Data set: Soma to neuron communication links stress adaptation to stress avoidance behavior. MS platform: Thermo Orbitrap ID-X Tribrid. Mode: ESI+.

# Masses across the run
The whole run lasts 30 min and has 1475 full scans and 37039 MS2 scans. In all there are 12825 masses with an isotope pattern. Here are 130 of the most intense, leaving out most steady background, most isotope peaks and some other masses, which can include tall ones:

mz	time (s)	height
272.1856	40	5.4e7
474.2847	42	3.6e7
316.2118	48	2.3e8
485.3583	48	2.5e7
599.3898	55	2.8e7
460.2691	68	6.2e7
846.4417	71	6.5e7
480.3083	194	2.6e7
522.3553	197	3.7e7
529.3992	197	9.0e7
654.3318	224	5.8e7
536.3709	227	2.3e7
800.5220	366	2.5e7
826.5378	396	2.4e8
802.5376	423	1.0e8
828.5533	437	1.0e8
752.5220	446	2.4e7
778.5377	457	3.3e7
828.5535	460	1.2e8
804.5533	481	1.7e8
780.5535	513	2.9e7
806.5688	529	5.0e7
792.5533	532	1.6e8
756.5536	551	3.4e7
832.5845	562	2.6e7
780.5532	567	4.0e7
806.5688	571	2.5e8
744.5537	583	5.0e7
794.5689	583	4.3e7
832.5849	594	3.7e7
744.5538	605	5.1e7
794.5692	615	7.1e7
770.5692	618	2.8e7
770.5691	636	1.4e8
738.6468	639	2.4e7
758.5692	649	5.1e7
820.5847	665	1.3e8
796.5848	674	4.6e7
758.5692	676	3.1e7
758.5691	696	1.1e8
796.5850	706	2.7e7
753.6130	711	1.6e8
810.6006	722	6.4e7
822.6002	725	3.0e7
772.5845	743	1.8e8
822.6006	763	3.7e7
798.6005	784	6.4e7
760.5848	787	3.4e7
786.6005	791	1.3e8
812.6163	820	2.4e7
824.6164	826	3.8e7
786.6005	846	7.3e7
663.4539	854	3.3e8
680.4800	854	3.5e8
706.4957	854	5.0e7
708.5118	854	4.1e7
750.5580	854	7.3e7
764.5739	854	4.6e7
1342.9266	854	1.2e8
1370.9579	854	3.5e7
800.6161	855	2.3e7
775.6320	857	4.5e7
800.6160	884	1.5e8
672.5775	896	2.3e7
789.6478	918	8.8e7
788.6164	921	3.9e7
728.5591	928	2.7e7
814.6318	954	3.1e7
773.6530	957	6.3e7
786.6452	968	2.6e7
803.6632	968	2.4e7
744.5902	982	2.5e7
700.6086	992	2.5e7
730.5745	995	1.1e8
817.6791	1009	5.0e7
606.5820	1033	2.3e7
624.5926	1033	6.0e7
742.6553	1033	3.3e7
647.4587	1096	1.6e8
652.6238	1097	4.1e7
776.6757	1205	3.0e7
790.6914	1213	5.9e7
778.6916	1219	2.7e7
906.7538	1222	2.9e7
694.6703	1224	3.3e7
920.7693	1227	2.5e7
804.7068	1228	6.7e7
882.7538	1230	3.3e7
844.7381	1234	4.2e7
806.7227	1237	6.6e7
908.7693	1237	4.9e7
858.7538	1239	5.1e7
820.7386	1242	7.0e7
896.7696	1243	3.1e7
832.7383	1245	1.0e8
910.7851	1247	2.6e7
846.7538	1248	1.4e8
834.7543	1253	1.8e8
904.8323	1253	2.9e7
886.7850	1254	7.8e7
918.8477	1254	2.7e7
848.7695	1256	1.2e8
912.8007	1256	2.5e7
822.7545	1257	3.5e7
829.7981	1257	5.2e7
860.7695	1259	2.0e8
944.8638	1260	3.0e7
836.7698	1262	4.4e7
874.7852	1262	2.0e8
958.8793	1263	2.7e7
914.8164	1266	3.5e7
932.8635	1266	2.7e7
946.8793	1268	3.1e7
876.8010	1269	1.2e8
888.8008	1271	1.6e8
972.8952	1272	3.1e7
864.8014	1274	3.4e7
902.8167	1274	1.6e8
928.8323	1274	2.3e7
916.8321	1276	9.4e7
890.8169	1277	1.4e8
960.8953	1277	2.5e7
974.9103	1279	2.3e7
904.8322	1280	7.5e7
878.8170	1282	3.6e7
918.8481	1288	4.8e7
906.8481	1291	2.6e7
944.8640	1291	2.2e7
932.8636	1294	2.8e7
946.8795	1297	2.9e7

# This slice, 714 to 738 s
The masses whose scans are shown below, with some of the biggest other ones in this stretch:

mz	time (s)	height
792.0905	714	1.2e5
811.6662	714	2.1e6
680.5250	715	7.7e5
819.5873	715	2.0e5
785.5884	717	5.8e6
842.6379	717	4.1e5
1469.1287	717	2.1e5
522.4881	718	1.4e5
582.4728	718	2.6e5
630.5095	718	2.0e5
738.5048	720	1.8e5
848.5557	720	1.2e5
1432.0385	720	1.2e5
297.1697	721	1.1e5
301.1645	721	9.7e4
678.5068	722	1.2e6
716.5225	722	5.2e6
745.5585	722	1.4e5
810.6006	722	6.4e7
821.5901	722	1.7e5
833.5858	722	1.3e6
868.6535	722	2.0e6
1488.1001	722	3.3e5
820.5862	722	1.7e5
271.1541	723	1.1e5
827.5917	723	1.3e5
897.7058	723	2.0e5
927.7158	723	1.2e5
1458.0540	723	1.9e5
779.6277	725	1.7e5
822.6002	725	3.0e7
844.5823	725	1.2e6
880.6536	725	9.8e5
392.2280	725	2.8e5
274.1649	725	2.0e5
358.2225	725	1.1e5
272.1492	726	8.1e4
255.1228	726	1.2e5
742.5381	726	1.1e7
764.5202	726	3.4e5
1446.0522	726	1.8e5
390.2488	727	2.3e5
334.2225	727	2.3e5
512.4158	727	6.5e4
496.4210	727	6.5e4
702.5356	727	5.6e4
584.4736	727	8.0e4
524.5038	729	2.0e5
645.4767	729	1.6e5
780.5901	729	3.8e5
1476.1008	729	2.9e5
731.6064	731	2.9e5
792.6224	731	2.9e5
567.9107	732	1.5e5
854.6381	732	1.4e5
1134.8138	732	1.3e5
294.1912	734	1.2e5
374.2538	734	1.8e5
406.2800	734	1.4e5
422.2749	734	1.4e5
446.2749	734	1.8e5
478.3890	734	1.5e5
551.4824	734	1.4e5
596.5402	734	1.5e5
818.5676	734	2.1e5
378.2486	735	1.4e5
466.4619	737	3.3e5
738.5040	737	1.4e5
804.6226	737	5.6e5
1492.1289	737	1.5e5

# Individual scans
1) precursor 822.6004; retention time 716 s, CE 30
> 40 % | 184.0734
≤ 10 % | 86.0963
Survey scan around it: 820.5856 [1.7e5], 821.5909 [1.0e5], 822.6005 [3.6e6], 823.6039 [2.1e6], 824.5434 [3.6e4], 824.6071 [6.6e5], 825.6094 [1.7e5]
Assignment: C47H85NO8P+; most likely C47H84NO8P as [M+H]+. No structure assigned. (p = 0.90). Class: Glycerophospholipids.
Peak formulas, by exact mass: 184.0734 C5H15NO4P+

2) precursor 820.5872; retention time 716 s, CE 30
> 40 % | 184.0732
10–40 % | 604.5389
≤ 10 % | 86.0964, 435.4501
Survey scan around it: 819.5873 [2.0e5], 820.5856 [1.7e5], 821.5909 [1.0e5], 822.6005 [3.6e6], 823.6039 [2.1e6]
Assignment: C47H83NO8P+; most likely C47H82NO8P as [M+H]+. No structure assigned. (p = 0.71).
Peak formulas, by exact mass: 184.0732 C5H15NO4P+; 86.0964 C5H12N+

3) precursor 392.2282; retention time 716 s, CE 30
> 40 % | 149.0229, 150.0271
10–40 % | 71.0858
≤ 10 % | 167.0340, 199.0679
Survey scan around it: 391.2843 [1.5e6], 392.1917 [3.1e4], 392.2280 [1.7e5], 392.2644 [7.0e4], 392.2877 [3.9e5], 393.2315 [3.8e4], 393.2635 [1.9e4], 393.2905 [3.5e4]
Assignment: Tentatively CCC=CCC1C(CC(=O)O)CCC1OC1OC(CO)C(O)C(O)C1O or a related isomer (C18H30O8, [M+NH4]+). This spectrum alone may not be enough to confirm it. (p = 0.51) The spectrum may be mixed.
Peak formulas, by exact mass: 167.0340 C8H7O4+; 149.0229 C8H5O3+; 71.0858 C5H11+
Chance of each structure for C18H30O8 [M+NH4]+: CCC=CCC1C(CC(=O)O)CCC1OC1OC(CO)C(O)C(O)C1O 27%; CCC=CCC1CCC(OC2OC(CO)C(O)C(O)C2O)C1CC(=O)O 4%; not listed 69%

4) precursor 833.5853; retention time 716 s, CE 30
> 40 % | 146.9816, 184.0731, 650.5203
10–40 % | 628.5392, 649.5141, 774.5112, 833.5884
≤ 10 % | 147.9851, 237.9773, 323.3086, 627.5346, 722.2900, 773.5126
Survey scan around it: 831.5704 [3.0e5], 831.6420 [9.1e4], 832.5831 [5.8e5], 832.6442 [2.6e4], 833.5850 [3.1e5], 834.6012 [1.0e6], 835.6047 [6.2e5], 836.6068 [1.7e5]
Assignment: Composition C46H84NNaO8P+; not identified further. (p = 0.95) Class: Glycerophospholipids. What was isolated is the M+1 isotope of that ion.

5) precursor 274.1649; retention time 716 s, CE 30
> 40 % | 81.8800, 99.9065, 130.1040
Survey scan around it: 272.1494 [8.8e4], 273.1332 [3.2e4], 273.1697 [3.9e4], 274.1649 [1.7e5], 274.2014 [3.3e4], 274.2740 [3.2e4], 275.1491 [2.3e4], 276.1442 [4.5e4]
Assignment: Best ion formula, uncertain: C13H24NO5+. A better scan would help confirm this. Some main peaks are unassigned, so the spectrum may be mixed.

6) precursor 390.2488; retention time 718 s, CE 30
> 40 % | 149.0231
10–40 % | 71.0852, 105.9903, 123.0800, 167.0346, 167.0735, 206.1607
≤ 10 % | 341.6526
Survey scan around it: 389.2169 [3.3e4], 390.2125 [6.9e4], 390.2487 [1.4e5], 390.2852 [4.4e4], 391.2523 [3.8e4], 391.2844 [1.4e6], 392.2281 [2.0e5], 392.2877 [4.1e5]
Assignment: By mass alone: 123.0800 C8H11O+, 71.0852 C5H11+.

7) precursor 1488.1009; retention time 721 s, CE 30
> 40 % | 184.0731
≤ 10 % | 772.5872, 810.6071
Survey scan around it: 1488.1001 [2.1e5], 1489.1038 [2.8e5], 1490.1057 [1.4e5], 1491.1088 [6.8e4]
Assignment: Tentatively CCCCCCC=CCCCCCCCC(=O)OCC(COP(=O)(O)OCCN(C)C)OC(=O)CCCCCCCCC=CCCCCCCC or a related isomer (C41H78NO8P, [2M+H]+). (p = 0.52). Class: Glycerophospholipids. This ion alone may not settle the call.
Peak formulas, by exact mass: 184.0731 C5H15NO4P+

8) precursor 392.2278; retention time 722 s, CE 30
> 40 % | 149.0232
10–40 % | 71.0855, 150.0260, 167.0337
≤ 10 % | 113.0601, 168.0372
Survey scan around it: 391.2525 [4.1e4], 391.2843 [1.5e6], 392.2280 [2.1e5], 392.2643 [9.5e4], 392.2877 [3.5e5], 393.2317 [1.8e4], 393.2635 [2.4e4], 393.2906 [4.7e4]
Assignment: Tentatively CCC=CCC1C(CC(=O)O)CCC1OC1OC(CO)C(O)C(O)C1O or a related isomer (C18H30O8, [M+NH4]+). This spectrum alone may not be enough to confirm it. (p = 0.51) The spectrum may be mixed.
Peak formulas, by exact mass: 167.0337 C8H7O4+; 149.0232 C8H5O3+; 113.0601 C6H9O2+; 71.0855 C5H11+
Chance of each structure for C18H30O8 [M+NH4]+: CCC=CCC1C(CC(=O)O)CCC1OC1OC(CO)C(O)C(O)C1O 27%; CCC=CCC1CCC(OC2OC(CO)C(O)C(O)C2O)C1CC(=O)O 4%; not listed 69%

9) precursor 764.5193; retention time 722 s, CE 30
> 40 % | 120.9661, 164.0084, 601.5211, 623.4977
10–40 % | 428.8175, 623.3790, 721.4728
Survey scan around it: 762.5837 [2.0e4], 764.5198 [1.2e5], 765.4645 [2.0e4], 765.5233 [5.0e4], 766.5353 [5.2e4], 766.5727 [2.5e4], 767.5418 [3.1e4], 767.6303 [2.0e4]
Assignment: C41H76NNaO8P+; most likely C41H76NO8P as [M+Na]+. No structure assigned.

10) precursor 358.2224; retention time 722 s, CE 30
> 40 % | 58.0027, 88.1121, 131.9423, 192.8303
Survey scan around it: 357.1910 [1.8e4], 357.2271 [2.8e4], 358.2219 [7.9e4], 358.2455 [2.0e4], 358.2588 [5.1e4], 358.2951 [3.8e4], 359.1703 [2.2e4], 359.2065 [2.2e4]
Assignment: Best ion formula, uncertain: C18H32NO6+. This ion alone may not settle the call. Some main peaks are unassigned, so the spectrum may be mixed. The spectrum may be mixed.

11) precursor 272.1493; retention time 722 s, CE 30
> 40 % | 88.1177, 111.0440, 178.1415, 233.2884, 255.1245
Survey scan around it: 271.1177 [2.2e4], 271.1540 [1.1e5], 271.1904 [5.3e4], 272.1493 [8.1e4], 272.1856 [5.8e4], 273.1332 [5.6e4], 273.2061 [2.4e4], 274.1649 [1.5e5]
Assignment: Best ion formula, uncertain: C13H22NO5+. A better scan would help confirm this. Some main peaks are unassigned, so the spectrum may be mixed.

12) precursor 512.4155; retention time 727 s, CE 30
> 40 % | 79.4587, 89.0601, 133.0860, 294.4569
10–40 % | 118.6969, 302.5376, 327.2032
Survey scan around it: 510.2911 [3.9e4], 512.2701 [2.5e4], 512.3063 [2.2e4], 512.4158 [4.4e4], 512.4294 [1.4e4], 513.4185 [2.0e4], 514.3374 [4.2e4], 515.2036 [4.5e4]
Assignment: C26H58NO8+; most likely C26H54O8 as [M+NH4]+. No structure assigned. The spectrum may be mixed.

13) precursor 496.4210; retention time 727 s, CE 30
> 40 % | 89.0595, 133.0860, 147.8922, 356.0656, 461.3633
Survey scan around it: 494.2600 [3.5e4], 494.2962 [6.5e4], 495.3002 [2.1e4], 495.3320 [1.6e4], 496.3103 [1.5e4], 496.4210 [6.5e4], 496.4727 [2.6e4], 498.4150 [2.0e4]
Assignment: C26H58NO7+; most likely C26H54O7 as [M+NH4]+. No structure assigned. A better scan would help confirm this. (p = 0.85).
Chance of each structure for C26H54O7 [M+NH4]+: 3,6,9,12,15,18-Hexaoxadotriacontan-1-ol, CCCCCCCCCCCCCCOCCOCCOCCOCCOCCOCCO 28%; CCCCCCCCCCCCC(C)OCCOCCOCCOCCOCCOCCO (in silico) 5%; not listed 67%

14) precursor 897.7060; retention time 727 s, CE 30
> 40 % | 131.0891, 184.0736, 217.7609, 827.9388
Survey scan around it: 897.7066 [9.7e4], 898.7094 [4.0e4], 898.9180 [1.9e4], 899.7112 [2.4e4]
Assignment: Tentatively the lipid PE 46:4 (C51H94NO8P, [M+NH4]+). Some main peaks are unassigned, so the spectrum may be mixed.

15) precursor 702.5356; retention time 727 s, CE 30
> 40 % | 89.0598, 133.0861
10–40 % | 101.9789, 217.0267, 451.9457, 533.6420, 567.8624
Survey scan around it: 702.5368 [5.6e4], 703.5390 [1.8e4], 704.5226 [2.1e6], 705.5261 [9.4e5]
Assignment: Best ion formula, uncertain: C35H76NO12+.

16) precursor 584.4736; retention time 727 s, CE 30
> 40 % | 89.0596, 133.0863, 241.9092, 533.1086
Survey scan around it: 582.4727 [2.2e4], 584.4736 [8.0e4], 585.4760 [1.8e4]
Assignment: C30H66NO9+; most likely C30H62O9 as [M+NH4]+. No structure assigned. (p = 0.72).
Peak formulas, by exact mass: 133.0863 C6H13O3+; 89.0596 C4H9O2+
Chance of each structure for C30H62O9 [M+NH4]+: CCCCCCCCCCCCCCOCCOCCOCCOCCOCCOCCOCCOCCO 29%; CCCCCCCCOCCOCCOCCOCCOCCOCCOCCOCCOCCCCCC 4%; CCCCCCCOCCOCCOCCOCCOCCOCCOCCOCCOCCCCCCC 4%; not listed 63%

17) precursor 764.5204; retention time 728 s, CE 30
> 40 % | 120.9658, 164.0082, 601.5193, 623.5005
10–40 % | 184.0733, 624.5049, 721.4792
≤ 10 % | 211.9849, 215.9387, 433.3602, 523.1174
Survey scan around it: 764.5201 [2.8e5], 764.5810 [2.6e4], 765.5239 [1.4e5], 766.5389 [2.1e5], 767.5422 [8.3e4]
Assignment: Composition C41H76NNaO8P+; not identified further. (p = 0.98). Class: Glycerophospholipids.
Peak formulas, by exact mass: 601.5193 C39H69O4+; 164.0082 C2H8NNaO4P+

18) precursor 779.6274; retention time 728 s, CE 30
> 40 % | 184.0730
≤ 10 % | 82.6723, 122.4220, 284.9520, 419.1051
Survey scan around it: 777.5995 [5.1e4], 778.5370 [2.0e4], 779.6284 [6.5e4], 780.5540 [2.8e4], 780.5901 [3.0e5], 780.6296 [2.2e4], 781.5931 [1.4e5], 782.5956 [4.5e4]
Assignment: Best ion formula, uncertain: C42H88N2O8P+. (p = 0.74). Class: Glycerophospholipids.
Peak formulas, by exact mass: 184.0730 C5H15NO4P+

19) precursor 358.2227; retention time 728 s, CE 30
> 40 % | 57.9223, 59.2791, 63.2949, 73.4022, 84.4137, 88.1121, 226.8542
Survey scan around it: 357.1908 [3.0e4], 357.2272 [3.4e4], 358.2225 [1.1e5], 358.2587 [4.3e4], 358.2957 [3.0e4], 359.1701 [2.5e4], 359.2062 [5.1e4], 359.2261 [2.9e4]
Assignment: Best ion formula, uncertain: C18H32NO6+. This ion alone may not settle the call. Some main peaks are unassigned, so the spectrum may be mixed.

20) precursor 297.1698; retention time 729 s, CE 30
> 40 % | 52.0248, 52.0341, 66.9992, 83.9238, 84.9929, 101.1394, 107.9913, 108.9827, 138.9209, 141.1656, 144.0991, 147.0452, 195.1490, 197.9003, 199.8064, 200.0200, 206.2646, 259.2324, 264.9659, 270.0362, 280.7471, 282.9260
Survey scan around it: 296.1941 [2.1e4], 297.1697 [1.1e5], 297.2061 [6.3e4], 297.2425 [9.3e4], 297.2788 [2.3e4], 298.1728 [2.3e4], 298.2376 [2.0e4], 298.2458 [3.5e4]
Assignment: Best ion formula, uncertain: C16H25O5+. This ion alone may not settle the call. Some main peaks are unassigned, so the spectrum may be mixed. The spectrum may be mixed.

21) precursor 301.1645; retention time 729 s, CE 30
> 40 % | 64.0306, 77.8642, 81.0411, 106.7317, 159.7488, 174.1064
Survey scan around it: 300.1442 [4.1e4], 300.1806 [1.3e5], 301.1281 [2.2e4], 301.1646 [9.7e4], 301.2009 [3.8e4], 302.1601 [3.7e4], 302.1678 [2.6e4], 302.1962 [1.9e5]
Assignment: Best ion formula, uncertain: C15H25O6+. This ion alone may not settle the call. Some main peaks are unassigned, so the spectrum may be mixed.

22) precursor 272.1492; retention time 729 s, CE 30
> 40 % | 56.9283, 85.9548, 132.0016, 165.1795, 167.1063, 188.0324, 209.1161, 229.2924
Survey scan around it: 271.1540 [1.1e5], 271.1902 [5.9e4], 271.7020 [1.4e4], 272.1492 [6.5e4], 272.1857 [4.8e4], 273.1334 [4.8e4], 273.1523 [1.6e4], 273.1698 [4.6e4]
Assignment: Composition C13H22NO5+; not identified further. A better scan would help confirm this. Some main peaks are unassigned, so the spectrum may be mixed.

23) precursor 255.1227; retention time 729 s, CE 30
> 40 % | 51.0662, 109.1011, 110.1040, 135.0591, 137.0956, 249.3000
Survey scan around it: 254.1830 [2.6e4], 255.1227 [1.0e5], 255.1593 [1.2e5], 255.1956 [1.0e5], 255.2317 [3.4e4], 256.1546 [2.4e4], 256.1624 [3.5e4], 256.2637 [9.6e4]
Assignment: Best ion formula, uncertain: C13H19O5+. A better scan would help confirm this. Some main peaks are unassigned, so the spectrum may be mixed. The spectrum may be mixed.

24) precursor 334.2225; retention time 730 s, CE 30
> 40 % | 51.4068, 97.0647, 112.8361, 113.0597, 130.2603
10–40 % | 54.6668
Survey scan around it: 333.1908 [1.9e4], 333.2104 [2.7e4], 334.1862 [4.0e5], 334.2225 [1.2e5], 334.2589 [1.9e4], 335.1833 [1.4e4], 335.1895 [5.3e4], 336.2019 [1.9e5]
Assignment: Composition C16H32NO6+; not identified further. A better scan would help confirm this. (p = 0.93) The spectrum may be mixed.
Peak formulas, by exact mass: 113.0597 C6H9O2+; 97.0647 C6H9O+

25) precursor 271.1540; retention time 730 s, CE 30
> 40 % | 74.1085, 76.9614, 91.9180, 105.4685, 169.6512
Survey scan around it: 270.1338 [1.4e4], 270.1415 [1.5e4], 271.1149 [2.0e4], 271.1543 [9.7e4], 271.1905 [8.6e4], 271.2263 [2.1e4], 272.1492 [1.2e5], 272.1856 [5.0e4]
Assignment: Composition C14H23O5+; not identified further. This ion alone may not settle the call. Some main peaks are unassigned, so the spectrum may be mixed. The spectrum may be mixed.

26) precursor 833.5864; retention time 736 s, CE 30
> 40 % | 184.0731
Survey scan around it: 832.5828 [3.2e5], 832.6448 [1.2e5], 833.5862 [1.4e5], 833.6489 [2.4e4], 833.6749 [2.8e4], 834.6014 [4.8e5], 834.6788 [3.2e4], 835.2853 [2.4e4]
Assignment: Composition C46H84NNaO8P+; not identified further. (p = 0.95) Class: Glycerophospholipids. What was isolated is the M+1 isotope of that ion.

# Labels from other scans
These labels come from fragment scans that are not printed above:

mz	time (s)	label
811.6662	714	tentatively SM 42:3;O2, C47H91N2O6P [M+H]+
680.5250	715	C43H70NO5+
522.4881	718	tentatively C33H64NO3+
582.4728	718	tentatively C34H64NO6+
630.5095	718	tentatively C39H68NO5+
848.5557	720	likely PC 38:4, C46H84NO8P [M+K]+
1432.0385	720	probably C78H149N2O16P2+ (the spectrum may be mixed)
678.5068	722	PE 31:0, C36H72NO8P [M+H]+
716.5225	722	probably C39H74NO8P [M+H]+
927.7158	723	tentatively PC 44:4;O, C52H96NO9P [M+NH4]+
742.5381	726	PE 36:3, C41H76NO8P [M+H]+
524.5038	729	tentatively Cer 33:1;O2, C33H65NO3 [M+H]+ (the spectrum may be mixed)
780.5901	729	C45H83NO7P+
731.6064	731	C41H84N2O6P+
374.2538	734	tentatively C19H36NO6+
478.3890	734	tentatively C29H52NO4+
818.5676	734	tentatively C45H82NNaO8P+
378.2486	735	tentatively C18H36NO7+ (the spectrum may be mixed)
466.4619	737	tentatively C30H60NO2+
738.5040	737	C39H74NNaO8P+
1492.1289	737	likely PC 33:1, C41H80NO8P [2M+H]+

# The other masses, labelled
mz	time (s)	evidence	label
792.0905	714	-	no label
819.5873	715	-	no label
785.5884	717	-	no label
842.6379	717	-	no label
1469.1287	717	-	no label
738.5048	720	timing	probably [M+Na]+ of the molecule that gives 716.5225 (C39H74NO8P)
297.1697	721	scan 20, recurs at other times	tentatively C16H25O5+ (the spectrum may be mixed) (perhaps background, or a peak's tail)
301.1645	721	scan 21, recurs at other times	tentatively C15H25O6+ (the spectrum may be mixed) (perhaps background, or a peak's tail)
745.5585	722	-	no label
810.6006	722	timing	probably [M+H]+ of the molecule that gives 848.5557 (likely PC 38:4)
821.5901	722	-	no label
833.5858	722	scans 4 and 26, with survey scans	probably an isotope peak of 832.5824
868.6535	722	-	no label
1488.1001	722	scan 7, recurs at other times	tentatively CCCCCCC=CCCCCCCCC(=O)OCC(COP(=O)(O)OCCN(C)C)OC(=O)CCCCCCCCC=CCCCCCCC or an isomer, C41H78NO8P [2M+H]+ (perhaps background, or a peak's tail)
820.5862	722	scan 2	probably C47H82NO8P [M+H]+
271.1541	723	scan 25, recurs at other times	probably C14H23O5+ (the spectrum may be mixed) (perhaps background, or a peak's tail)
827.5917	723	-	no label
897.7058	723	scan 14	tentatively PE 46:4, C51H94NO8P [M+NH4]+ (the spectrum may be mixed)
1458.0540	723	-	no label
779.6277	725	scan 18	tentatively C42H88N2O8P+
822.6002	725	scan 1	probably C47H84NO8P [M+H]+
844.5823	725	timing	probably [M+Na]+ of the molecule that gives 822.6002 (C47H84NO8P)
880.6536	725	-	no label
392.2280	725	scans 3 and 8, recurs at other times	tentatively CCC=CCC1C(CC(=O)O)CCC1OC1OC(CO)C(O)C(O)C1O or an isomer, C18H30O8 [M+NH4]+ (the spectrum may be mixed) (perhaps background, or a peak's tail)
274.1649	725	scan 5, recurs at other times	tentatively C13H24NO5+ (the spectrum may be mixed) (perhaps background, or a peak's tail)
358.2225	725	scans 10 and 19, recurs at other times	tentatively C18H32NO6+ (the spectrum may be mixed) (perhaps background, or a peak's tail)
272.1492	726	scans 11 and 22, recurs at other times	tentatively C13H22NO5+ (the spectrum may be mixed) (perhaps background, or a peak's tail)
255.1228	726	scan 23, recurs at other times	tentatively C13H19O5+ (the spectrum may be mixed) (perhaps background, or a peak's tail)
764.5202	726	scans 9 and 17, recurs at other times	probably C41H76NO8P [M+Na]+ (perhaps background, or a peak's tail)
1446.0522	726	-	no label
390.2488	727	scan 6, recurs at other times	no label (perhaps background, or a peak's tail)
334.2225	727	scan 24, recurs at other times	probably C16H32NO6+ (the spectrum may be mixed) (perhaps background, or a peak's tail)
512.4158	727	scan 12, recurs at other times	probably C26H54O8 [M+NH4]+ (the spectrum may be mixed) (perhaps background, or a peak's tail)
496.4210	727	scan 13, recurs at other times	probably C26H54O7 [M+NH4]+ (perhaps background, or a peak's tail)
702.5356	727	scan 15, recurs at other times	tentatively C35H76NO12+ (perhaps background, or a peak's tail)
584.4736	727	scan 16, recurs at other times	probably C30H62O9 [M+NH4]+ (perhaps background, or a peak's tail)
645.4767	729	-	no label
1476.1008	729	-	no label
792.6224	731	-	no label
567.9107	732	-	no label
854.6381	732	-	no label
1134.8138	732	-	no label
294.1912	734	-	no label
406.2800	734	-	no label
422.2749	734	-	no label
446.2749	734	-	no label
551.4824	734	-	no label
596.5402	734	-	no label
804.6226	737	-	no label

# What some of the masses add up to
- At 720 s, 2 masses probably come from one molecule, likely PC 38:4 (C46H84NO8P): 848.5557 [M+K]+ and 810.6006 [M+H]+.
- At 722 s, 2 masses probably come from one molecule, C39H74NO8P: 716.5225 [M+H]+ and 738.5048 [M+Na]+.
- At 725 s, 2 masses probably come from one molecule, C47H84NO8P: 822.6002 [M+H]+ and 844.5823 [M+Na]+.